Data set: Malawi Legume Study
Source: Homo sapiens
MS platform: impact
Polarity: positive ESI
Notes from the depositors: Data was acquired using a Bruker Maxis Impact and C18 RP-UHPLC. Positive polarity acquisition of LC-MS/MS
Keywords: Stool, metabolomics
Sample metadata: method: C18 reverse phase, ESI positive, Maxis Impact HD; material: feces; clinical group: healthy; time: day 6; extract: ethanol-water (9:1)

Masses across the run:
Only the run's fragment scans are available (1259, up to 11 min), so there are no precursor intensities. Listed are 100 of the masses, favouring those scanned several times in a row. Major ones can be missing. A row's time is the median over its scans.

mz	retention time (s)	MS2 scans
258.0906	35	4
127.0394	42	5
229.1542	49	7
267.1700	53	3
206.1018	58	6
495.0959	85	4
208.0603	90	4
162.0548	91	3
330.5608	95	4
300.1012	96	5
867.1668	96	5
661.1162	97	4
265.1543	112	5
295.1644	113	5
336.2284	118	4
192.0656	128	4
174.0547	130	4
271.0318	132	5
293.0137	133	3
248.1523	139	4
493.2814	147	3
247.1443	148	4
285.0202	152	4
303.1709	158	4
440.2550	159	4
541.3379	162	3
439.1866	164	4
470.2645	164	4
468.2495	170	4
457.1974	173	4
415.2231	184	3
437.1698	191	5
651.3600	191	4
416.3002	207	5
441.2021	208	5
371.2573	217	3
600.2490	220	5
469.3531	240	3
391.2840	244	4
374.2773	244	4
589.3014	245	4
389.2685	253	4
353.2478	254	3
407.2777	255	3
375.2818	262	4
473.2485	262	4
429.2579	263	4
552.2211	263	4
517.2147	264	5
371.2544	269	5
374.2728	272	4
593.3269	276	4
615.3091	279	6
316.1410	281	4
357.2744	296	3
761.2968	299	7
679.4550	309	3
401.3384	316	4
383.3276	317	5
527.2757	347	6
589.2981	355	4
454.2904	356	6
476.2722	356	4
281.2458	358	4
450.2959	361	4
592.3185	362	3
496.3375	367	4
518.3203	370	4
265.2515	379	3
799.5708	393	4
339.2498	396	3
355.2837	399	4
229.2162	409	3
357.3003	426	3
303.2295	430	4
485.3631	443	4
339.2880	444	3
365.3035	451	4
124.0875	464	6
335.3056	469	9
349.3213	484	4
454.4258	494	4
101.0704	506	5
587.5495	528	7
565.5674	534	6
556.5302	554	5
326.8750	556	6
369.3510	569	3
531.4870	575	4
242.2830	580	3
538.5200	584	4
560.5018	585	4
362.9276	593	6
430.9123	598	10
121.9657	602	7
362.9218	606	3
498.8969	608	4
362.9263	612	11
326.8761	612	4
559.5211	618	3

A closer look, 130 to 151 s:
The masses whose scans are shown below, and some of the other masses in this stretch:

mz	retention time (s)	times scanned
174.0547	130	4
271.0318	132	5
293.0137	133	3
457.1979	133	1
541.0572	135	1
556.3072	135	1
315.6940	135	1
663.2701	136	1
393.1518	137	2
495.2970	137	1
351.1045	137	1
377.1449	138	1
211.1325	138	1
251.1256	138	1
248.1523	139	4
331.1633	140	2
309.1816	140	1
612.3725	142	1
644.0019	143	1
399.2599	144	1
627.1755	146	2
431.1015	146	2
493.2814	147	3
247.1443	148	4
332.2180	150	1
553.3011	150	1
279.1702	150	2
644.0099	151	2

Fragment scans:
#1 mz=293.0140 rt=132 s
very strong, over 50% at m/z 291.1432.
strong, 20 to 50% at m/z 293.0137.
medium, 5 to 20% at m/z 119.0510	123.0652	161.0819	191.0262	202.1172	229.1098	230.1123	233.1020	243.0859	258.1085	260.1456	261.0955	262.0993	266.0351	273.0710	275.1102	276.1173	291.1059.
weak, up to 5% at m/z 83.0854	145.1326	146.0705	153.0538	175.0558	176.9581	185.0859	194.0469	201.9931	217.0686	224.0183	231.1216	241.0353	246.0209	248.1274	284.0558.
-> Ion formula probably C9H10N4NaO2S2+. This scan alone may not settle the call. Much of the strong signal is not assigned to this ion.

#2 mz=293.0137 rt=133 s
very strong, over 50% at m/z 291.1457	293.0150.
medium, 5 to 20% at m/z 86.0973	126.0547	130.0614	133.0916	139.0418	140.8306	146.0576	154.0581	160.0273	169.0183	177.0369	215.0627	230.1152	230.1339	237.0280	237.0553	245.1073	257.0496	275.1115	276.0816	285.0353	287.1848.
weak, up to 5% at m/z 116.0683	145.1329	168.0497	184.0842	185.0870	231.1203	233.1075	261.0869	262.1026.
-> Ion formula probably C9H10N4NaO2S2+. This scan alone may not settle the call.

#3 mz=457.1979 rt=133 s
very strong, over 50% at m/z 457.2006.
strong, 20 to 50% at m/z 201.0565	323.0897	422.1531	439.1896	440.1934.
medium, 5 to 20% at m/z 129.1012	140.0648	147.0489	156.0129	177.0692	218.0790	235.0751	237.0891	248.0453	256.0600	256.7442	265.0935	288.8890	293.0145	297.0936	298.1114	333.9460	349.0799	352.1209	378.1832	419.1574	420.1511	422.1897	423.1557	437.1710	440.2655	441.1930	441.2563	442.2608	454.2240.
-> Ion formula probably C24H29N2O7+. This scan alone may not settle the call.

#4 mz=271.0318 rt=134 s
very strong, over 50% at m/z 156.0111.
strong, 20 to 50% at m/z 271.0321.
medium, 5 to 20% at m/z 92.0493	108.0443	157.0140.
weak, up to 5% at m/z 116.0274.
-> sulfamethizole, C9H10N4O2S2, [M+H]+, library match (level 2). SMILES c1(C)nnc(NS(=O)(=O)c2ccc(N)cc2)s1.
Peaks: 271.0321 C9H11N4O2S2+ precursor; 156.0111 C6H6NO2S+; 116.0274 C3H6N3S+; 108.0443 C6H6NO+; 92.0493 C6H6N+

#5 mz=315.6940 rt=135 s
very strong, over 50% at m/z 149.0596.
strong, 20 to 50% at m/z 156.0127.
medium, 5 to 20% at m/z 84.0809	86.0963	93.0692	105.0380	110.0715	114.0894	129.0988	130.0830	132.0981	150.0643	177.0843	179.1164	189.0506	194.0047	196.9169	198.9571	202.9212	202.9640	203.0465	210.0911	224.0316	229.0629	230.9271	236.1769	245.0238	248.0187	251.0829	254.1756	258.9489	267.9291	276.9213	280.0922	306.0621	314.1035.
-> Fragments with one fitting formula: 86.0963 C5H12N+, 84.0809 C5H10N+. Often a marker: 84.0809 (lysine or pipecolate immonium); isomers are possible.

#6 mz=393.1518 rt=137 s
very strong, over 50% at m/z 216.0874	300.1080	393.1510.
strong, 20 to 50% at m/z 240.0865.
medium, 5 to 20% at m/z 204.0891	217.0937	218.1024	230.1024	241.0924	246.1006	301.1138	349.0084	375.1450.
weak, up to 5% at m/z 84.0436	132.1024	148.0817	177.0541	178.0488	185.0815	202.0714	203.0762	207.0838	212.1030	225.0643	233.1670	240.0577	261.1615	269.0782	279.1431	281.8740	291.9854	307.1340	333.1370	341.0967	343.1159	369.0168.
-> Tentatively COC(=O)NC(C(=O)OC)C(O)Cc1c(C)nc2n(C)c3nc[nH]c3c(=O)n12 (C16H20N6O6, [M+H]+).
Possible structures for C16H20N6O6 [M+H]+ (probability): COC(=O)NC(C(=O)OC)C(O)Cc1c(C)nc2n(C)c3nc[nH]c3c(=O)n12 (0.62); COC(=O)NC(CC(O)c1c(C)nc2n(C)c3nc[nH]c3c(=O)n12)C(=O)OC (in silico) (0.03); none of these (0.35)
Peaks: 393.1510 C16H21N6O6+ precursor; 300.1080 C14H14N5O3+; 212.1030 C9H14N3O3+; 204.0891 C9H10N5O+; 203.0762 C6H11N4O4+; 177.0541 C10H9O3+

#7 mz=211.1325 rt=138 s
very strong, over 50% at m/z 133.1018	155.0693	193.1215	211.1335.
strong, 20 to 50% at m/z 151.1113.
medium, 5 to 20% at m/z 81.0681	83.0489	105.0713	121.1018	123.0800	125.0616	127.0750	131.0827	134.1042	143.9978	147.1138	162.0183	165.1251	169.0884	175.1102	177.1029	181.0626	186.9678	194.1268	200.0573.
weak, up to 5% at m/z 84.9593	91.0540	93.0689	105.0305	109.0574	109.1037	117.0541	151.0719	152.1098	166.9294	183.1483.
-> [M+H]+ of C12H18O3, probably Jasmonic acid, CCC=CCC1C(=O)CCC1CC(=O)O.
Possible structures for C12H18O3 [M+H]+ (probability): Jasmonic acid, CCC=CCC1C(=O)CCC1CC(=O)O (0.79); none of these (0.21)
Peaks: 211.1335 C12H19O3+ precursor; 193.1215 C12H17O2+; 155.0693 C8H11O3+; 151.1113 C10H15O+; 133.1018 C10H13+; 127.0750 C7H11O2+; 123.0800 C8H11O+; 121.1018 C9H13+; 117.0541 C5H9O3+; 93.0689 C7H9+; 91.0540 C7H7+; 83.0489 C5H7O+

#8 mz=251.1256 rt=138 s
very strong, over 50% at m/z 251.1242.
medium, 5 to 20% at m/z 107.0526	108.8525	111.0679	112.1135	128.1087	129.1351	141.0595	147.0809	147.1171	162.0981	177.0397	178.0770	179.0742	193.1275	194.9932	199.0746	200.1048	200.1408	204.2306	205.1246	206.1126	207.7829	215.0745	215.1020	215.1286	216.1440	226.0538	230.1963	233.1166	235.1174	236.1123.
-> Ion formula probably C12H20NaO4+.

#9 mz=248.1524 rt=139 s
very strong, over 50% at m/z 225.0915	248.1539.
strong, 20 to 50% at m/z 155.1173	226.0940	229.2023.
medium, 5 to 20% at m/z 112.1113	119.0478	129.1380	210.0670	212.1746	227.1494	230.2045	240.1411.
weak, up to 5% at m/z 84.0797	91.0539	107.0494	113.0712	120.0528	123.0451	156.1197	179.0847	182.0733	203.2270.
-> Fragments with one fitting formula: 129.1380 C7H17N2+, 112.1113 C7H14N+.

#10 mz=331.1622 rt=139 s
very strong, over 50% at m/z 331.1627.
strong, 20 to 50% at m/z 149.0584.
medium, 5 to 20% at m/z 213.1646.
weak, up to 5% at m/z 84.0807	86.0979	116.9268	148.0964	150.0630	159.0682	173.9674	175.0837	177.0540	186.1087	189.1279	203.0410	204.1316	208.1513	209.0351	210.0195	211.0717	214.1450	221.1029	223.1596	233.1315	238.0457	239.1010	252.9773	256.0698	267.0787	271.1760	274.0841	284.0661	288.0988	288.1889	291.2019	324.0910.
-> Ion formula probably C16H24N2NaO4+. This scan alone may not settle the call.

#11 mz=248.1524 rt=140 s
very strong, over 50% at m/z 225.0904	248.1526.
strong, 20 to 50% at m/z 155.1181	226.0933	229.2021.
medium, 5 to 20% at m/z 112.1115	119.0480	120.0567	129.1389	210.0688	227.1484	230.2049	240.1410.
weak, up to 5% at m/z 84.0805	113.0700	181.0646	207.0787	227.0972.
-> Fragments with one fitting formula: 129.1389 C7H17N2+, 112.1115 C7H14N+.

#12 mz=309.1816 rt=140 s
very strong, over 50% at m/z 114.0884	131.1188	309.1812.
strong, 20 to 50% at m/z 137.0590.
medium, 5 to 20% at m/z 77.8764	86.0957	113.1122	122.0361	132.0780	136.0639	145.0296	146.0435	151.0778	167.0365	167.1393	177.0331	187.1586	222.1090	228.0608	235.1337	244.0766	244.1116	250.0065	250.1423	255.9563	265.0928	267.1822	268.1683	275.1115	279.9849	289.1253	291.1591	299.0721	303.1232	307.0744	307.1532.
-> Likely formula C16H24N2O4 ([M+H]+, ion C16H25N2O4+).
Possible structures for C16H24N2O4 [M+H]+ (probability): COc1cc(CCC(=O)NCCCCNC(C)=O)ccc1O (in silico) (0.11); none of these (0.89)
Peaks: 309.1812 C16H25N2O4+ precursor; 250.1423 C14H20NO3+; 235.1337 C14H19O3+; 145.0296 C9H5O2+; 137.0590 C8H9O2+; 131.1188 C6H15N2O+; 86.0957 C5H12N+

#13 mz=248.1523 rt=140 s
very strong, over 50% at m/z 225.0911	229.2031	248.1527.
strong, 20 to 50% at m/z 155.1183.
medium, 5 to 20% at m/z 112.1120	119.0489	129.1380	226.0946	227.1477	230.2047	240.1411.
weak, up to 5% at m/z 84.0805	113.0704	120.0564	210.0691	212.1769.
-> Fragments with one fitting formula: 129.1380 C7H17N2+, 112.1120 C7H14N+.

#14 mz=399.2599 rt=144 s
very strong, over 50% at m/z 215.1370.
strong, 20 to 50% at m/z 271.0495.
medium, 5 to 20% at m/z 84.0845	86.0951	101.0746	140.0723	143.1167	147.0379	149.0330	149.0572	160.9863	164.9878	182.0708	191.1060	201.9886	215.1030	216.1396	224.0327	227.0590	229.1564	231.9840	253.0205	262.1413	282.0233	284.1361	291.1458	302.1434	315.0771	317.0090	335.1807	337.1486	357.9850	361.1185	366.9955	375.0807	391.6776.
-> The ion is C19H35N4O5+. This scan alone may not settle the call.

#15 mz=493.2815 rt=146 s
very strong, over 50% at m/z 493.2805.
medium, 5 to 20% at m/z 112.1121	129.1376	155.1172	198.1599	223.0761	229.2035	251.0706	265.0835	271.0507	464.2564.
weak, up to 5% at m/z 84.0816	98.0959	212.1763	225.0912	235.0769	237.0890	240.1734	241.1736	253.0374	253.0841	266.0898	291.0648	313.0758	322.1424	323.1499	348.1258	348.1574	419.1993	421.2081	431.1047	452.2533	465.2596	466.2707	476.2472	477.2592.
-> Ion formula probably C28H37N4O4+.
Possible structures for C28H36N4O4 [M+H]+ (probability): O=C1C2c3cc(ccc3OC2c2ccc(O)cc2)C2CC(O)=NCCCN1CCCCNCCCN2 (0.43); none of these (0.57)
Peaks: 493.2805 C28H37N4O4+ precursor; 466.2707 C27H36N3O4+; 464.2564 C27H34N3O4+; 452.2533 C26H34N3O4+; 419.1993 C25H27N2O4+; 348.1574 C22H22NO3+; 348.1258 C21H18NO4+; 323.1499 C18H19N4O2+; 291.0648 C18H11O4+; 251.0706 C16H11O3+; 240.1734 C17H22N+; 235.0769 C16H11O2+; 229.2035 C11H25N4O+; 225.0912 C15H13O2+; 223.0761 C15H11O2+; 212.1763 C11H22N3O+; 198.1599 C10H20N3O+; 155.1172 C8H15N2O+; 129.1376 C7H17N2+; 112.1121 C7H14N+; 98.0959 C6H12N+; 84.0816 C5H10N+

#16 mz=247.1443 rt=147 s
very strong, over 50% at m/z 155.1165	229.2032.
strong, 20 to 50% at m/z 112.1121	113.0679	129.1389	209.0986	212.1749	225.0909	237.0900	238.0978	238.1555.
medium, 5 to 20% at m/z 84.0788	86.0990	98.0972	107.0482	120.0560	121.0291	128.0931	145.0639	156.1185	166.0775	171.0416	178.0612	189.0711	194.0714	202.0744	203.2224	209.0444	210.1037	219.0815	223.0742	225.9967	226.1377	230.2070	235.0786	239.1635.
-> Ion formula probably C14H19N2O2+. This scan alone may not settle the call. Much of the strong signal is not assigned to this ion.

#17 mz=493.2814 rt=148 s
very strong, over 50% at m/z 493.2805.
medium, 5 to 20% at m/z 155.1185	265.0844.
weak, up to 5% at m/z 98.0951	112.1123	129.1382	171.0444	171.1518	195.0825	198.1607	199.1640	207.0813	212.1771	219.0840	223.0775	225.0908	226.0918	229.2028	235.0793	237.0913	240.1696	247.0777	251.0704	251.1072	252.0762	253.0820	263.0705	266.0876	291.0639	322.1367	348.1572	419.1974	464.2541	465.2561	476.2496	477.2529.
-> [M+H]+ of C28H36N4O4; a weak lead is O=C1C2c3cc(ccc3OC2c2ccc(O)cc2)C2CC(O)=NCCCN1CCCCNCCCN2 or something close to it. This scan alone may not settle the call.
Possible structures for C28H36N4O4 [M+H]+ (probability): O=C1C2c3cc(ccc3OC2c2ccc(O)cc2)C2CC(O)=NCCCN1CCCCNCCCN2 (0.38); O=C1CC2NCCCNCCCCN(CCCN1)C(=O)C1c3c(cccc32)OC1c1ccc(O)cc1 (0.11); O=C1CC2NCCCNCCCCN(CCCN1)C(=O)C=Cc1ccc(O)c(c1)Oc1ccc2cc1 (0.05); none of these (0.46)
Peaks: 493.2805 C28H37N4O4+ precursor; 464.2541 C27H34N3O4+; 419.1974 C25H27N2O4+; 348.1572 C22H22NO3+; 263.0705 C17H11O3+; 251.1072 C17H15O2+; 251.0704 C16H11O3+; 240.1696 C12H22N3O2+; 237.0913 C16H13O2+; 229.2028 C11H25N4O+; 225.0908 C15H13O2+; 207.0813 C15H11O+; 198.1607 C10H20N3O+; 171.0444 C11H7O2+; 155.1185 C8H15N2O+; 129.1382 C7H17N2+; 112.1123 C7H14N+

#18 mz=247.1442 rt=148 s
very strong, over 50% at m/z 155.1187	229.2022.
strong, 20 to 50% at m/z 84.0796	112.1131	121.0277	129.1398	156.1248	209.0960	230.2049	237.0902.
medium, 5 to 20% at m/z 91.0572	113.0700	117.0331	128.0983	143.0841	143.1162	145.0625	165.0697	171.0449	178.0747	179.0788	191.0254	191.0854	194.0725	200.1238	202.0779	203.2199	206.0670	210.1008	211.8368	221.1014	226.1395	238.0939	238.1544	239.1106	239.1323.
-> Ion formula probably C14H19N2O2+. This scan alone may not settle the call. Much of the strong signal is not assigned to this ion.

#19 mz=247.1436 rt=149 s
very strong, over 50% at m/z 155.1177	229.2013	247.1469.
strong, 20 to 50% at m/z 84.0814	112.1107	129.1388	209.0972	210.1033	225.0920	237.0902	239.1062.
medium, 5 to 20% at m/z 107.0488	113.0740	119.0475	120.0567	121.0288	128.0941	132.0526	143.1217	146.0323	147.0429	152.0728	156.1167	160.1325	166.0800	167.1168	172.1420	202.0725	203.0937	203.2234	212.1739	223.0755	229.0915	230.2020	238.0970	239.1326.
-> Fragments with one fitting formula: 129.1388 C7H17N2+, 84.0814 C5H10N+. Often a marker: 84.0814 (lysine or pipecolate immonium); isomers are possible.

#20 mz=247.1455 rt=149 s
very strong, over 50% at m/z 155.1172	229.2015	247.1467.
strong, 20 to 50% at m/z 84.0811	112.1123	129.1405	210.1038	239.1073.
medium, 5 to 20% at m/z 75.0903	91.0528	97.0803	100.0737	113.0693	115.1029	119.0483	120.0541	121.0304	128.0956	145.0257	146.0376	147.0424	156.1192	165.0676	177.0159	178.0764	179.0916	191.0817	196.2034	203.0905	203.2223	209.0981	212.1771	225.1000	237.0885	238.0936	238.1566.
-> Mass differences fit C5H8O4 to 115.1029. Fragments with one fitting formula: 112.1123 C7H14N+, 84.0811 C5H10N+. Often a marker: 84.0811 (lysine or pipecolate immonium); isomers are possible.

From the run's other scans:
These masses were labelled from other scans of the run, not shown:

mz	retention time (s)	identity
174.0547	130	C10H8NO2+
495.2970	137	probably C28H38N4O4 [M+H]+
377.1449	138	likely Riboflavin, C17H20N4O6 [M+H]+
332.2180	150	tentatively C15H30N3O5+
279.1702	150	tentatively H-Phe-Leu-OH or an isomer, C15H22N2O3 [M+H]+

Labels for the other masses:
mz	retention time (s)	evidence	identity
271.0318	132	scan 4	putatively sulfamethizole, C9H10N4O2S2 [M+H]+, often an added standard
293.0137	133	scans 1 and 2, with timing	probably [M+Na]+ of the molecule that gives 271.0318 (putatively sulfamethizole), often an added standard
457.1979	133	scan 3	tentatively C24H29N2O7+
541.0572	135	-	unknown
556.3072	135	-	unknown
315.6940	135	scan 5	unknown
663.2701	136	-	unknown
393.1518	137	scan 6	tentatively COC(=O)NC(C(=O)OC)C(O)Cc1c(C)nc2n(C)c3nc[nH]c3c(=O)n12, C16H20N6O6 [M+H]+
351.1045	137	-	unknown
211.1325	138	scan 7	likely Jasmonic acid, C12H18O3 [M+H]+
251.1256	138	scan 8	tentatively C12H20NaO4+
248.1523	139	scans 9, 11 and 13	unknown
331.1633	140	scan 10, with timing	probably [M+Na]+ of the molecule that gives 309.1816 (C16H24N2O4)
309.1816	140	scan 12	probably C16H24N2O4 [M+H]+
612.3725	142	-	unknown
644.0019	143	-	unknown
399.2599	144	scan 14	probably C19H35N4O5+
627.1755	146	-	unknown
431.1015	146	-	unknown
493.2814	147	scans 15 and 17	tentatively O=C1C2c3cc(ccc3OC2c2ccc(O)cc2)C2CC(O)=NCCCN1CCCCNCCCN2 or an isomer, C28H36N4O4 [M+H]+
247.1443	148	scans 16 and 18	tentatively C14H19N2O2+ (the spectrum may be mixed)
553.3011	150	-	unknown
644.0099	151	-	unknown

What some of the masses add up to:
- At 132 s, 2 masses probably come from one molecule, putatively sulfamethizole (C9H10N4O2S2), often an added standard: 271.0318 [M+H]+ and 293.0137 [M+Na]+.
- At 140 s, 2 masses probably come from one molecule, C16H24N2O4: 309.1816 [M+H]+ and 331.1633 [M+Na]+.